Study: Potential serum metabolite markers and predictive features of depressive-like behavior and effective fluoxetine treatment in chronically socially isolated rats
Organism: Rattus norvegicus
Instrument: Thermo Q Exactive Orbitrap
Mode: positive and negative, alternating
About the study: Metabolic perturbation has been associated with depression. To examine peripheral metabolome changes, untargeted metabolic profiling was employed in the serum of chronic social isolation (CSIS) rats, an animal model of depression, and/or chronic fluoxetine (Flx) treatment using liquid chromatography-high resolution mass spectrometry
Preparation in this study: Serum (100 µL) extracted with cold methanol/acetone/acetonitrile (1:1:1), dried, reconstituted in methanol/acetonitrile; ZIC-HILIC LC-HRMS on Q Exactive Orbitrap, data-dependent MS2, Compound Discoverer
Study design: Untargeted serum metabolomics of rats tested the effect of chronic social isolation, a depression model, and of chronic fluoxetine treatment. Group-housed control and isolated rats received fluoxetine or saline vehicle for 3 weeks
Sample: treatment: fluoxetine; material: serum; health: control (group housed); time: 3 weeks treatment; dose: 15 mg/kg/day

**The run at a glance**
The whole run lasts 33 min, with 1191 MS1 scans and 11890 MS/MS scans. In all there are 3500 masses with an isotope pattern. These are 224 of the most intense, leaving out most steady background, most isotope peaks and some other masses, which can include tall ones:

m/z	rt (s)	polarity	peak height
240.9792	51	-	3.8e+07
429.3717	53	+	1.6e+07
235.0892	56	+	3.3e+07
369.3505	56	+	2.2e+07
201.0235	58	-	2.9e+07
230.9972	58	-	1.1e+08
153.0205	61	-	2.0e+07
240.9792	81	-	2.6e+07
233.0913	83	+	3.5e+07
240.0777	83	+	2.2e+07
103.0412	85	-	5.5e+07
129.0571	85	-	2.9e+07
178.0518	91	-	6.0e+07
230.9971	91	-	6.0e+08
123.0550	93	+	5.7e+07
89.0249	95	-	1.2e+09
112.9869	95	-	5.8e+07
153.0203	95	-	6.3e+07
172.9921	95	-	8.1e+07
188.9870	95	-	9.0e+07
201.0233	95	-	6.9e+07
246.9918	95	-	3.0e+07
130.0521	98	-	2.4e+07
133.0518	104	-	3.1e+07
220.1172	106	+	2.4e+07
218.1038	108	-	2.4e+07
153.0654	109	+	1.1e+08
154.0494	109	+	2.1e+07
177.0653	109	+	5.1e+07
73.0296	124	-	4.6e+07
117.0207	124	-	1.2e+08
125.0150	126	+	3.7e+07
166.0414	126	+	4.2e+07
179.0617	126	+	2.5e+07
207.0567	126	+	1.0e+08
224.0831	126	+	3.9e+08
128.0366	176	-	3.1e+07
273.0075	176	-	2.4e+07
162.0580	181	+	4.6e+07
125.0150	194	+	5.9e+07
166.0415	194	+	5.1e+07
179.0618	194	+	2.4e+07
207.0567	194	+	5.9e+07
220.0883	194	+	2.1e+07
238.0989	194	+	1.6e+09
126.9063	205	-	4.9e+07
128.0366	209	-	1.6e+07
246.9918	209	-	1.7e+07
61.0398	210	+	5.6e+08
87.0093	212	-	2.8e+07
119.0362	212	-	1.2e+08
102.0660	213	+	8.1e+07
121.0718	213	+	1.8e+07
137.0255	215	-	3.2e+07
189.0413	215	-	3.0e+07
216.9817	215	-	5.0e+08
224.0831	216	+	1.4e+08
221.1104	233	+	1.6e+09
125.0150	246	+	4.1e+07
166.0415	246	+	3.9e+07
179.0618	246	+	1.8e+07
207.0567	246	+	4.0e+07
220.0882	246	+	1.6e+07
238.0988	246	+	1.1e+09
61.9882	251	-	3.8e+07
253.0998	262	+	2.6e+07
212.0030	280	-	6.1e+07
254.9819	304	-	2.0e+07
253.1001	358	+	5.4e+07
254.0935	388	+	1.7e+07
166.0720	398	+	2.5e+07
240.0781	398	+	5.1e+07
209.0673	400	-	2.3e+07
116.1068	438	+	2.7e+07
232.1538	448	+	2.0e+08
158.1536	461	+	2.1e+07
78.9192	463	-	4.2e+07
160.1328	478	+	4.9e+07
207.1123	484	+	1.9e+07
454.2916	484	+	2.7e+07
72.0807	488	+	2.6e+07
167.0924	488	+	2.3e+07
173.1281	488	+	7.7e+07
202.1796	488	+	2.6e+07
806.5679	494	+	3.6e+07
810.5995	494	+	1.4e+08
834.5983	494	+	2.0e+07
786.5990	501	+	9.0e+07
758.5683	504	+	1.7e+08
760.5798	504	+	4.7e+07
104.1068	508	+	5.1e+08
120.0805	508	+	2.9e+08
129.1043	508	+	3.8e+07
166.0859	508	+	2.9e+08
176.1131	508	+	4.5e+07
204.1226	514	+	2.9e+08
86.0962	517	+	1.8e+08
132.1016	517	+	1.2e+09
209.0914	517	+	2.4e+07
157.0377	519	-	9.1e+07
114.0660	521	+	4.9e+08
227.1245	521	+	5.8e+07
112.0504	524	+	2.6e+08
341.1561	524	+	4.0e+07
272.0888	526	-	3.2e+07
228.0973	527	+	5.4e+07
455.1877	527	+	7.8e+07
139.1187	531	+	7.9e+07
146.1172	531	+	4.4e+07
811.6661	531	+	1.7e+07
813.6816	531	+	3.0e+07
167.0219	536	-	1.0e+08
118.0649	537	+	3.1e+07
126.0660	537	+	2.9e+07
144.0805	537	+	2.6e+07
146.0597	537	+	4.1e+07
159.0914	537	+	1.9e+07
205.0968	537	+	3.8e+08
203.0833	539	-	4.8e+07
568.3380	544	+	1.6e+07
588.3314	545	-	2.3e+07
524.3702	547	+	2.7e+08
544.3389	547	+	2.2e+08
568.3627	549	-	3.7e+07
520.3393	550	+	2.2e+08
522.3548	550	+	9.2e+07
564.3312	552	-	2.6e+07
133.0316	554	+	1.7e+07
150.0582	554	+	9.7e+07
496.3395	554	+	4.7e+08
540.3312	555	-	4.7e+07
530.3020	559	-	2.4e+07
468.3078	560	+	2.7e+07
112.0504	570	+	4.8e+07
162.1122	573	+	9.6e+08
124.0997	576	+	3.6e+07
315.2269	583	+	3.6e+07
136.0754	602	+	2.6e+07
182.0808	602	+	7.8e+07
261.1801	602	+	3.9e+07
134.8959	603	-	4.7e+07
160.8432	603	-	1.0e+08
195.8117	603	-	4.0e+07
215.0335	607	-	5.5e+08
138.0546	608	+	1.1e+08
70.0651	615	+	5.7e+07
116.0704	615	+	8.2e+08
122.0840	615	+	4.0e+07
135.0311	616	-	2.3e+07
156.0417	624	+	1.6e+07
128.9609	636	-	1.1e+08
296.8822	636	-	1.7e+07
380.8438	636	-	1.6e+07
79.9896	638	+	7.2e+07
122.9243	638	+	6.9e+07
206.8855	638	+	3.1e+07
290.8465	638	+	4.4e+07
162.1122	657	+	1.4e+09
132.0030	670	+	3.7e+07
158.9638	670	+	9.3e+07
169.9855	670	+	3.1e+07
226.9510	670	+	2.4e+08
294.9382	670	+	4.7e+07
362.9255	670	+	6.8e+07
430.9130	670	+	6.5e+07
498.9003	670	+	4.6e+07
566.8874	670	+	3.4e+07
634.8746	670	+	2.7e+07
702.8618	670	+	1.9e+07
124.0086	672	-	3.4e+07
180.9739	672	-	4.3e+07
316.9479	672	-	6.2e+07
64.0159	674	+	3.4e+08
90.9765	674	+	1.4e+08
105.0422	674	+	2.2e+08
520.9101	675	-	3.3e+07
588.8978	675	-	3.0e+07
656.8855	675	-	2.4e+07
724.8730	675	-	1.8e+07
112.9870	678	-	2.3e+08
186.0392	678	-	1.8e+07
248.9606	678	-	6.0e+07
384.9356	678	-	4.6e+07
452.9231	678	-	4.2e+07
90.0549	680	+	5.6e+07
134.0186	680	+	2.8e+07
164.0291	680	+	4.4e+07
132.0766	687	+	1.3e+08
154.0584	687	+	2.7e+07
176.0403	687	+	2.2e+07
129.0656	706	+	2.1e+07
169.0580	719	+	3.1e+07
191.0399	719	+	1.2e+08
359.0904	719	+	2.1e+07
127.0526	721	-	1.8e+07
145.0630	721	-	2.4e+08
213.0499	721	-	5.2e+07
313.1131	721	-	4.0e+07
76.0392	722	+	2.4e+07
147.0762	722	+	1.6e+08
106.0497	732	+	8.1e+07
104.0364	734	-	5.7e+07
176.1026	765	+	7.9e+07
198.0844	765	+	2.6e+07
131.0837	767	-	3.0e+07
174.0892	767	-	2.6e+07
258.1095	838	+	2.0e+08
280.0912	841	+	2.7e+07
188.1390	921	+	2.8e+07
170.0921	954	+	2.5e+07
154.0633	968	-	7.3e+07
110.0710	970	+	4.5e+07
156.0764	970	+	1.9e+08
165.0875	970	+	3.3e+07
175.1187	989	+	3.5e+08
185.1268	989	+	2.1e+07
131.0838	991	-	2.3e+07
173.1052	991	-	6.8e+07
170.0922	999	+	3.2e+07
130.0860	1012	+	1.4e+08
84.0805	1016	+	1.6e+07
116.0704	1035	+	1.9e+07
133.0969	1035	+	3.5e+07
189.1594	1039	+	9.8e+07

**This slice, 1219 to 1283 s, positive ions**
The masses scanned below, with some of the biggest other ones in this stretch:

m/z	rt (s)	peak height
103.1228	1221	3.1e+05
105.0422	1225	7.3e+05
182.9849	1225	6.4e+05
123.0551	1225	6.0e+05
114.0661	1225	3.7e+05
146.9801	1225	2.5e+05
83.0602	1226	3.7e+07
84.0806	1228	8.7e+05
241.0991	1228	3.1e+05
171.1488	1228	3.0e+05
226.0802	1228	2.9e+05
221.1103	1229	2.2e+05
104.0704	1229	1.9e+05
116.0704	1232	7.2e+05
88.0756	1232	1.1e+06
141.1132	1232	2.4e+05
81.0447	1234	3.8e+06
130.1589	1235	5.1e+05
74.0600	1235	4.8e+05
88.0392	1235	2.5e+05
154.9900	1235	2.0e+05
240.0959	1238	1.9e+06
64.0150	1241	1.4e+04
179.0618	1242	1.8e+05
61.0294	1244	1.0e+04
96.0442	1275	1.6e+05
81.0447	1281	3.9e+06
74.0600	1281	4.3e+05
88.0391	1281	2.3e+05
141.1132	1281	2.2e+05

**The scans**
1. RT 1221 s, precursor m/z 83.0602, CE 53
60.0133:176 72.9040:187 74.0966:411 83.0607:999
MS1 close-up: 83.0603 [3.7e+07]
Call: Best ion formula, uncertain: C4H7N2+.

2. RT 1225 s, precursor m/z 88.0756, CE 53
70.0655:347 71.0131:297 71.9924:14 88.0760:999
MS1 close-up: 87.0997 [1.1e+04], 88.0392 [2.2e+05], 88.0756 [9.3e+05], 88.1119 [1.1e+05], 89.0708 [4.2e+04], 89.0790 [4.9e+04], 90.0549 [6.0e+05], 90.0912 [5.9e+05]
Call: Likely formula C4H9NO ([M+H]+, ion C4H10NO+). Confidence 0.77.
Annotated peaks: m/z 88.0760 C4H10NO+ (precursor); m/z 70.0655 C4H8N+ loss of H2O
Candidates for C4H9NO [M+H]+, with the chance of each: 2-(1-Aziridinyl)ethanol, OCCN1CC1, p=0.33; 3-aminobut-3-en-2-ol, C=C(N)C(C)O, p=0.06; (1-methylaziridin-2-yl)methanol, CN1CC1CO, p=0.05; other, p=0.56

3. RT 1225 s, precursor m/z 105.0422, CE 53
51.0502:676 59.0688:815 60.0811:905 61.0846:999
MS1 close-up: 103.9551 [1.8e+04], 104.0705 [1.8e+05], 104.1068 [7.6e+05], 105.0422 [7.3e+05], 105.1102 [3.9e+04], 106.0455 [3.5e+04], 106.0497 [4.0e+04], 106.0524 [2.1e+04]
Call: Best ion formula, uncertain: C4H6N2Na+. Another ion of the same compound would help confirm this.

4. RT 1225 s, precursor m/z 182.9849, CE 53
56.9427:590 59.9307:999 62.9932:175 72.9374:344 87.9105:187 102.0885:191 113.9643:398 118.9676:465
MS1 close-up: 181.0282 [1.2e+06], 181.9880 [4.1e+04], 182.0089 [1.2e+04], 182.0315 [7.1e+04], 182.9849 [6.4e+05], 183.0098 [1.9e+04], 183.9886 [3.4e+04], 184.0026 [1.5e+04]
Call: Likely inorganic or metal-containing ion. Confidence 0.80.

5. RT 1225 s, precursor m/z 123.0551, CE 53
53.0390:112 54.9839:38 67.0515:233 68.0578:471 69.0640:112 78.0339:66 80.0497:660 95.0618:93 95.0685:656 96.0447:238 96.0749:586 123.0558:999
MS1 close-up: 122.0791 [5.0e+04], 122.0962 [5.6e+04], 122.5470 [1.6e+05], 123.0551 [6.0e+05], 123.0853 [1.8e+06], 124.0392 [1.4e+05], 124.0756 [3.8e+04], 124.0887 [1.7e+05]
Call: [M+H]+ of C6H6N2O: Nicotinamide, NC(=O)c1cccnc1. The spectrum may be mixed.

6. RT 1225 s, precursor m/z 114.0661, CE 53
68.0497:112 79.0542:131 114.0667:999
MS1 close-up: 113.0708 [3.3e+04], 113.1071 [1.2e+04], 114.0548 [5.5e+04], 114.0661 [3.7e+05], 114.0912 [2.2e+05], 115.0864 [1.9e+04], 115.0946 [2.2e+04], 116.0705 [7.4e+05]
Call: Ion formula C4H8N3O+; adduct and structure open. This scan alone may not settle the call.

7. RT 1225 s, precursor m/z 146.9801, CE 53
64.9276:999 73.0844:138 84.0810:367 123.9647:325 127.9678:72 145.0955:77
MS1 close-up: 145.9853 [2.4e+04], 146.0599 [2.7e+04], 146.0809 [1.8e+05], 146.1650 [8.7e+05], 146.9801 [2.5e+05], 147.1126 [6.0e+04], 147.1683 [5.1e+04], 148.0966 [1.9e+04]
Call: Likely inorganic or metal-containing ion. Confidence 0.80.

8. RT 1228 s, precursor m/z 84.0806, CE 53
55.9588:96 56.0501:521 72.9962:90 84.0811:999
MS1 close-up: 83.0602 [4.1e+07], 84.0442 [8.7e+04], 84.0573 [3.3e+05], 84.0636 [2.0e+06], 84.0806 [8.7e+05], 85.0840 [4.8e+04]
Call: Likely formula C5H9N ([M+H]+, ion C5H10N+). Confidence 0.77. The spectrum may be mixed.
Annotated peaks: m/z 84.0811 C5H10N+ (precursor); m/z 56.0501 C3H6N+ loss of C2H4
Candidates for C5H9N [M+H]+, with the chance of each: Pentanenitrile, CCCCC#N, p=0.33; 2-Methylbutyronitrile, CCC(C)C#N, p=0.06; other, p=0.61

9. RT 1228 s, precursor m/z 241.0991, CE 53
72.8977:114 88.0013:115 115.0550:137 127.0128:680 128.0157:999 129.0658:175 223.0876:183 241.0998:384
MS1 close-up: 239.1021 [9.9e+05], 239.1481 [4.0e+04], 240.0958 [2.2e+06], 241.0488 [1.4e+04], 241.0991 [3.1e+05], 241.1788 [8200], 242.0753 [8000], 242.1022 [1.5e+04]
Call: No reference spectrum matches. No confident formula.

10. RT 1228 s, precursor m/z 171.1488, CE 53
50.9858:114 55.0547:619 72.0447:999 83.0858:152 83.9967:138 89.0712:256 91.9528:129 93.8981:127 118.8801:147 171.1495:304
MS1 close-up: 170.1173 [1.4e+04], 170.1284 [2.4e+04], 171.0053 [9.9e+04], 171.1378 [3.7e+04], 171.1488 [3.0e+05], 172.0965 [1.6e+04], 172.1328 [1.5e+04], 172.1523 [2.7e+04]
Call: Tentatively 3-Cyclohexyl-1,1-dimethylurea, CN(C)C(=O)NC1CCCCC1 (C9H18N2O, [M+H]+). Confidence 0.51.
Annotated peaks: m/z 171.1495 C9H19N2O+ (precursor); m/z 89.0712 C3H9N2O+ loss of C6H10; m/z 83.0858 C6H11+ loss of C3H8N2O; m/z 72.0447 C3H6NO+ loss of C6H13N; m/z 55.0547 C4H7+ loss of C5H12N2O
Candidates for C9H18N2O [M+H]+, with the chance of each: 3-Cyclohexyl-1,1-dimethylurea, CN(C)C(=O)NC1CCCCC1, p=0.51; other, p=0.49

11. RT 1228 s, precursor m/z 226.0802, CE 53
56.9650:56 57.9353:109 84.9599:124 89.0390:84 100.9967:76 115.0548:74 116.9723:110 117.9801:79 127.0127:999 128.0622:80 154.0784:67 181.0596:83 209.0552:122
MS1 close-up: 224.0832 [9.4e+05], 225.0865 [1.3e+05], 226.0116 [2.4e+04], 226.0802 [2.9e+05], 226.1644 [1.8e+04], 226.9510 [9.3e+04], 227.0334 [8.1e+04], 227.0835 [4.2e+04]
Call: Ion formula C12H15ClNO+; adduct and structure open. The selected precursor is its M+2 isotope peak.

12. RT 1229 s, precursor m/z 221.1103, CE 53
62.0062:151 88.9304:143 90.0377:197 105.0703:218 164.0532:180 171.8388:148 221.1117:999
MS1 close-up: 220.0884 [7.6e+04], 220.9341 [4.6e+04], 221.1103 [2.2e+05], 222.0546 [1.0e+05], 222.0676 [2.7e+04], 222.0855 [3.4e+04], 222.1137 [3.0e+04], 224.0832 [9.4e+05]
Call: Tentatively Xylazine, Cc1cccc(C)c1NC1=NCCCS1 (C12H16N2S, [M+H]+). Confidence 0.64.
Annotated peaks: m/z 221.1117 C12H17N2S+ (precursor); m/z 164.0532 C9H10NS+ loss of C3H7N; m/z 105.0703 C8H9+ loss of C4H8N2S; m/z 90.0377 C3H8NS+ loss of C9H9N; m/z 62.0062 CH4NS+ loss of C11H13N
Candidates for C12H16N2S [M+H]+, with the chance of each: Xylazine, Cc1cccc(C)c1NC1=NCCCS1, p=0.64; other, p=0.36

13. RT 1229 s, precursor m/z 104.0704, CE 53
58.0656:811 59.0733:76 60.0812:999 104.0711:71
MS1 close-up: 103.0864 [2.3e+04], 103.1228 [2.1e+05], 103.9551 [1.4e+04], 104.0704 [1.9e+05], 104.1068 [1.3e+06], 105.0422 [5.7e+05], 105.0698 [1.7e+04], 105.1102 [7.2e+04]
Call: Likely formula C4H9NO2 ([M+H]+, ion C4H10NO2+). Confidence 0.74. The spectrum may be mixed.
Annotated peaks: m/z 104.0711 C4H10NO2+ (precursor); m/z 60.0812 C3H10N+ loss of CO2; m/z 58.0656 C3H8N+ loss of CH2O2

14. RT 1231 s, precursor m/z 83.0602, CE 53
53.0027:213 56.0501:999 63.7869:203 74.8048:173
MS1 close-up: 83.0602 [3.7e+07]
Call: Likely formula C4H6N2 ([M+H]+, ion C4H7N2+). Confidence 0.88.
Annotated peaks: m/z 56.0501 C3H6N+ loss of HCN
Candidates for C4H6N2 [M+H]+, with the chance of each: Fomepizole, Cc1cn[nH]c1, p=0.14; 1-Methylimidazole, Cn1ccnc1, p=0.06; 4-methylimidazole, Cc1cnc[nH]1, p=0.05; other, p=0.75

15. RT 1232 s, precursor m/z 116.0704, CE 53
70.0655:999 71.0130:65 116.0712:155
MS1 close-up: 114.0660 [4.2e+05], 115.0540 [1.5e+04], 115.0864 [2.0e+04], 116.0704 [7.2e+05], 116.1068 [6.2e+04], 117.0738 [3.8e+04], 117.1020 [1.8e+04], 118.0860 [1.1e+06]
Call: [M+H]+ of C5H9NO2, probably Proline, O=C(O)C1CCCN1. Confidence 0.76. Likely class: Carboxylic acids and derivatives. This scan alone may not settle the call.
Annotated peaks: m/z 116.0712 C5H10NO2+ (precursor); m/z 71.0130 C3H3O2+ loss of C2H7N; m/z 70.0655 C4H8N+ pyrrolinium (proline/pyrrolidine immonium)
Candidates for C5H9NO2 [M+H]+, with the chance of each: Proline, O=C(O)C1CCCN1, p=0.76; other, p=0.24

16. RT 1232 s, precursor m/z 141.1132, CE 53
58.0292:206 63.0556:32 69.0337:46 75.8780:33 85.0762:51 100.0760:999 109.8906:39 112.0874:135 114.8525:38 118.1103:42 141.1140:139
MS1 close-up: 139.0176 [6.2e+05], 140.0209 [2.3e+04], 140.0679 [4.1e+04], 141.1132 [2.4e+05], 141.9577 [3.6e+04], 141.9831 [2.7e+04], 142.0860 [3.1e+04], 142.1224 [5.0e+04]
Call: Ion formula C6H13N4+; adduct and structure open. Some main peaks are unassigned, so the spectrum may be mixed.

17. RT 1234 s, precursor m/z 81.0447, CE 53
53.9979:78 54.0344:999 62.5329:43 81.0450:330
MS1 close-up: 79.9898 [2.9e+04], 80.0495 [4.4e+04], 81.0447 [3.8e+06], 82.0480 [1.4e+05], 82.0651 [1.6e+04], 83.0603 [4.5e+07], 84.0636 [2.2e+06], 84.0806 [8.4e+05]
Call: Likely formula C4H4N2 ([M+H]+, ion C4H5N2+). Confidence 0.91.
Annotated peaks: m/z 81.0450 C4H5N2+ (precursor); m/z 54.0344 C3H4N+ loss of HCN
Candidates, with the chance of each: Pyrimidine, c1cncnc1 as [M+H]+, p=0.18; 1H-imidazol-5-ylmethanol, OCc1cnc[nH]1 as [M+H-H2O]+, p=0.07; Pyrazine, c1cnccn1 as [M+H]+, p=0.03; other, p=0.72

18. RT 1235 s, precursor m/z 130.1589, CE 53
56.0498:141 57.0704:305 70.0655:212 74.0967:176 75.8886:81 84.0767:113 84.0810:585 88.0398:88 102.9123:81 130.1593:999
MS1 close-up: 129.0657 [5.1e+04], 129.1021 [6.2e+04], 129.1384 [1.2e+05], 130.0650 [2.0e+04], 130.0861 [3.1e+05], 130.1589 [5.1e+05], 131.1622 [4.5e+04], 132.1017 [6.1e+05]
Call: Ion formula C8H20N+; adduct and structure open.

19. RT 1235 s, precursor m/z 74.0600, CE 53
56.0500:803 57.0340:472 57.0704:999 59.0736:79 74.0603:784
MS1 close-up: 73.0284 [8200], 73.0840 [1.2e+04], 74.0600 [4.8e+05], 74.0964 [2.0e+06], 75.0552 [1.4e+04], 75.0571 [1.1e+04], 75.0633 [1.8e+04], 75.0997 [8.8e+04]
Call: Likely formula C3H7NO ([M+H]+, ion C3H8NO+). Confidence 0.88. The spectrum may be mixed.
Annotated peaks: m/z 74.0603 C3H8NO+ (precursor); m/z 57.0340 C3H5O+ loss of NH3; m/z 56.0500 C3H6N+ loss of H2O
Candidates for C3H7NO [M+H]+, with the chance of each: Aminoacetone, CC(=O)CN, p=0.51; other, p=0.49

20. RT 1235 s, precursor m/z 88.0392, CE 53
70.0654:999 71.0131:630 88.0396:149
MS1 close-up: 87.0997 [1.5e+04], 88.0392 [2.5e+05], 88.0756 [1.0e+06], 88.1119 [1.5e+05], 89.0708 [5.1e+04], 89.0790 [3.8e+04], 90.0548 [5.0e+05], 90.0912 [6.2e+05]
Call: Ion formula C3H6NO2+; adduct and structure open. The spectrum may be mixed.

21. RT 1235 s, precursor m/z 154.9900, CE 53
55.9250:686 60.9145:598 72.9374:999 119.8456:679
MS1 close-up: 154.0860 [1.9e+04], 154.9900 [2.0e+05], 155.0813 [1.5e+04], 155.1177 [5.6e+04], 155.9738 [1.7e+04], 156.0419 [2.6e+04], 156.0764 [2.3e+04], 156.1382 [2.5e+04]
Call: Likely inorganic or metal-containing ion. Confidence 0.65.

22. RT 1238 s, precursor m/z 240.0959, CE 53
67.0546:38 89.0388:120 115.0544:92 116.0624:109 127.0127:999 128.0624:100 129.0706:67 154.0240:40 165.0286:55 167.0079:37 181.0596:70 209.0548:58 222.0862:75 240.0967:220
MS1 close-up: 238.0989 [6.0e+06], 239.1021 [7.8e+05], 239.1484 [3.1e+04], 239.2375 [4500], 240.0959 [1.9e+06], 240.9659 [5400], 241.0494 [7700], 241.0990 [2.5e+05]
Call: Ion formula C13H17ClNO+; adduct and structure open. The selected precursor is its M+2 isotope peak.

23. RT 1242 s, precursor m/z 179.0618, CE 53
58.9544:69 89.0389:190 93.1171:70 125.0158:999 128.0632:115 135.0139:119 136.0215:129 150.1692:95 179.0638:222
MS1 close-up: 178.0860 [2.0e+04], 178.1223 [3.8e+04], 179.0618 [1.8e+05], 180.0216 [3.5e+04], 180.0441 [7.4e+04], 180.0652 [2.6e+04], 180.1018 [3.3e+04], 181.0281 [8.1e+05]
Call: Best ion formula, uncertain: C11H12Cl+. Confidence 0.69.
Annotated peaks: m/z 179.0638 C11H12Cl+ (precursor); m/z 125.0158 C7H6Cl+ loss of C4H6; m/z 89.0389 C7H5+ loss of C4H7Cl
Candidates for C11H13ClO [M+H-H2O]+, with the chance of each: 1-(4-chlorophenyl)cyclopentan-1-ol, OC1(c2ccc(Cl)cc2)CCCC1, p=0.13; 1-(2-chlorophenyl)cyclopentan-1-ol, OC1(c2ccccc2Cl)CCCC1, p=0.06; other, p=0.81

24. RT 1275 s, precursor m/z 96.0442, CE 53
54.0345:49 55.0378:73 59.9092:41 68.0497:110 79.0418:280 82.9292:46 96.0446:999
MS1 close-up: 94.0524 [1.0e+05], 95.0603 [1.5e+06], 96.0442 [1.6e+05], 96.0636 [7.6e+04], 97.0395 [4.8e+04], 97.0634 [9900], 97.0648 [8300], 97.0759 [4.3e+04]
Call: Likely formula C5H5NO ([M+H]+, ion C5H6NO+). Confidence 0.86.
Annotated peaks: m/z 96.0446 C5H6NO+ (precursor); m/z 79.0418 C5H5N+•; m/z 68.0497 C4H6N+ loss of CO; m/z 54.0345 C3H4N+ loss of C2H2O
Candidates for C5H5NO [M+H]+, with the chance of each: Pyridine-N-oxide, [O-][n+]1ccccc1, p=0.33; N-cyclopenta-2,4-dien-1-ylidenehydroxylamine, ON=C1C=CC=C1, p=0.10; other, p=0.57

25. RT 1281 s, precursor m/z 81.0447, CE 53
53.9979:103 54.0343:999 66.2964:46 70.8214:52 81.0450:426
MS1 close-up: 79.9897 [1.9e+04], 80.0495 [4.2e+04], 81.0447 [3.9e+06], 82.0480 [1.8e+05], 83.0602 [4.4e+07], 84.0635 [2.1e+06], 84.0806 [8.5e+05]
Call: Likely formula C4H4N2 ([M+H]+, ion C4H5N2+). Confidence 0.88.
Annotated peaks: m/z 81.0450 C4H5N2+ (precursor); m/z 54.0343 C3H4N+ loss of HCN
Candidates for C4H4N2 [M+H]+, with the chance of each: Pyrimidine, c1cncnc1, p=0.29; Pyridazine, c1ccnnc1, p=0.07; Pyrazine, c1cnccn1, p=0.07; other, p=0.57

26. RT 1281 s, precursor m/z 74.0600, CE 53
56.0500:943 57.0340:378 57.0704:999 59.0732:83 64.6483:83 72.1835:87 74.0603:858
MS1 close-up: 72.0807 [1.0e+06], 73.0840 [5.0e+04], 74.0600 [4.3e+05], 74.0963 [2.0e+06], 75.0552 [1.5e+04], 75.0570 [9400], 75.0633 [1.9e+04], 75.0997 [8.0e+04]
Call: Likely formula C3H7NO ([M+H]+, ion C3H8NO+). Confidence 0.88. The spectrum may be mixed.
Annotated peaks: m/z 74.0603 C3H8NO+ (precursor); m/z 57.0340 C3H5O+ loss of NH3; m/z 56.0500 C3H6N+ loss of H2O
Candidates for C3H7NO [M+H]+, with the chance of each: Aminoacetone, CC(=O)CN, p=0.51; other, p=0.49

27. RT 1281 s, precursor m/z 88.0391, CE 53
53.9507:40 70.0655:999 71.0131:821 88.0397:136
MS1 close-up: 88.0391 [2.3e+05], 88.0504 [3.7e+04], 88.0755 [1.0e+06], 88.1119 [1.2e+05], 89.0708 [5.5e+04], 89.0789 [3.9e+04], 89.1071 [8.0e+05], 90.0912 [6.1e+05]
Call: Ion formula C3H6NO2+; adduct and structure open. The spectrum may be mixed.

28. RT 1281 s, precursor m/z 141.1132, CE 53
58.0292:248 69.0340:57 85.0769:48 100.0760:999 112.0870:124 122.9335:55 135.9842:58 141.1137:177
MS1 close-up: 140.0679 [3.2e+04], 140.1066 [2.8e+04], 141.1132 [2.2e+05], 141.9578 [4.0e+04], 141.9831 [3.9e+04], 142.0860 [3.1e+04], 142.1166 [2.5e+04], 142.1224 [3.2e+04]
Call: Ion formula C6H13N4+; adduct and structure open. Some main peaks are unassigned, so the spectrum may be mixed.

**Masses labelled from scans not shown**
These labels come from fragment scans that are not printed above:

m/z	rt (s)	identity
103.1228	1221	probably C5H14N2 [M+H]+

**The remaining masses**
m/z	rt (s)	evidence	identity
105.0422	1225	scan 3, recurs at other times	tentatively C4H6N2Na+ (perhaps background, or a peak's tail)
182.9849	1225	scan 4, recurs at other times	probably an inorganic or metal-containing ion (perhaps background, or a peak's tail)
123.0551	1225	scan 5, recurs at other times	likely Nicotinamide, C6H6N2O [M+H]+ (the spectrum may be mixed) (perhaps background, or a peak's tail)
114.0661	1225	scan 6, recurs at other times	probably C4H8N3O+ (perhaps background, or a peak's tail)
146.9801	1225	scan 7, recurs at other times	probably an inorganic or metal-containing ion (perhaps background, or a peak's tail)
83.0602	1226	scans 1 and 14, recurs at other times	probably C4H6N2 [M+H]+ (perhaps background, or a peak's tail)
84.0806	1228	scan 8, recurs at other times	probably C5H9N [M+H]+ (the spectrum may be mixed) (perhaps background, or a peak's tail)
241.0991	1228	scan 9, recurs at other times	no label (perhaps background, or a peak's tail)
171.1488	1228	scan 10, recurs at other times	tentatively 3-Cyclohexyl-1,1-dimethylurea, C9H18N2O [M+H]+ (perhaps background, or a peak's tail)
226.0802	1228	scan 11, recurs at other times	perhaps an isotope peak of C12H15ClNO+ (perhaps background, or a peak's tail)
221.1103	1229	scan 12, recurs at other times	tentatively Xylazine, C12H16N2S [M+H]+ (perhaps background, or a peak's tail)
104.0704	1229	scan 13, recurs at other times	probably C4H9NO2 [M+H]+ (the spectrum may be mixed) (perhaps background, or a peak's tail)
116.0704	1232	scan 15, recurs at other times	likely Proline, C5H9NO2 [M+H]+ (perhaps background, or a peak's tail)
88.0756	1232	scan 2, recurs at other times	probably C4H9NO [M+H]+ (perhaps background, or a peak's tail)
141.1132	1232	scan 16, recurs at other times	probably C6H13N4+ (the spectrum may be mixed) (perhaps background, or a peak's tail)
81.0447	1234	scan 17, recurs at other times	probably C4H4N2 [M+H]+ (perhaps background, or a peak's tail)
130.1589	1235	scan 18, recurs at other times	probably C8H20N+ (perhaps background, or a peak's tail)
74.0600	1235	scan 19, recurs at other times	probably C3H7NO [M+H]+ (the spectrum may be mixed) (perhaps background, or a peak's tail)
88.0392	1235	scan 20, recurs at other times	probably C3H6NO2+ (the spectrum may be mixed) (perhaps background, or a peak's tail)
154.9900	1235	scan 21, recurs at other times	probably an inorganic or metal-containing ion (perhaps background, or a peak's tail)
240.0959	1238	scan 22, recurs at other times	perhaps an isotope peak of C13H17ClNO+ (perhaps background, or a peak's tail)
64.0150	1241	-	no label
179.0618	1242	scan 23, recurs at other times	tentatively C11H12Cl+ (perhaps background, or a peak's tail)
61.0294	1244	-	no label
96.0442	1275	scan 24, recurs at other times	probably C5H5NO [M+H]+ (perhaps background, or a peak's tail)
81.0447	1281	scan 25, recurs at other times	probably C4H4N2 [M+H]+ (perhaps background, or a peak's tail)
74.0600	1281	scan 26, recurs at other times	probably C3H7NO [M+H]+ (the spectrum may be mixed) (perhaps background, or a peak's tail)
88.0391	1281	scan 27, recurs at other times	probably C3H6NO2+ (the spectrum may be mixed) (perhaps background, or a peak's tail)
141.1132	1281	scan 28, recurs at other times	probably C6H13N4+ (the spectrum may be mixed) (perhaps background, or a peak's tail)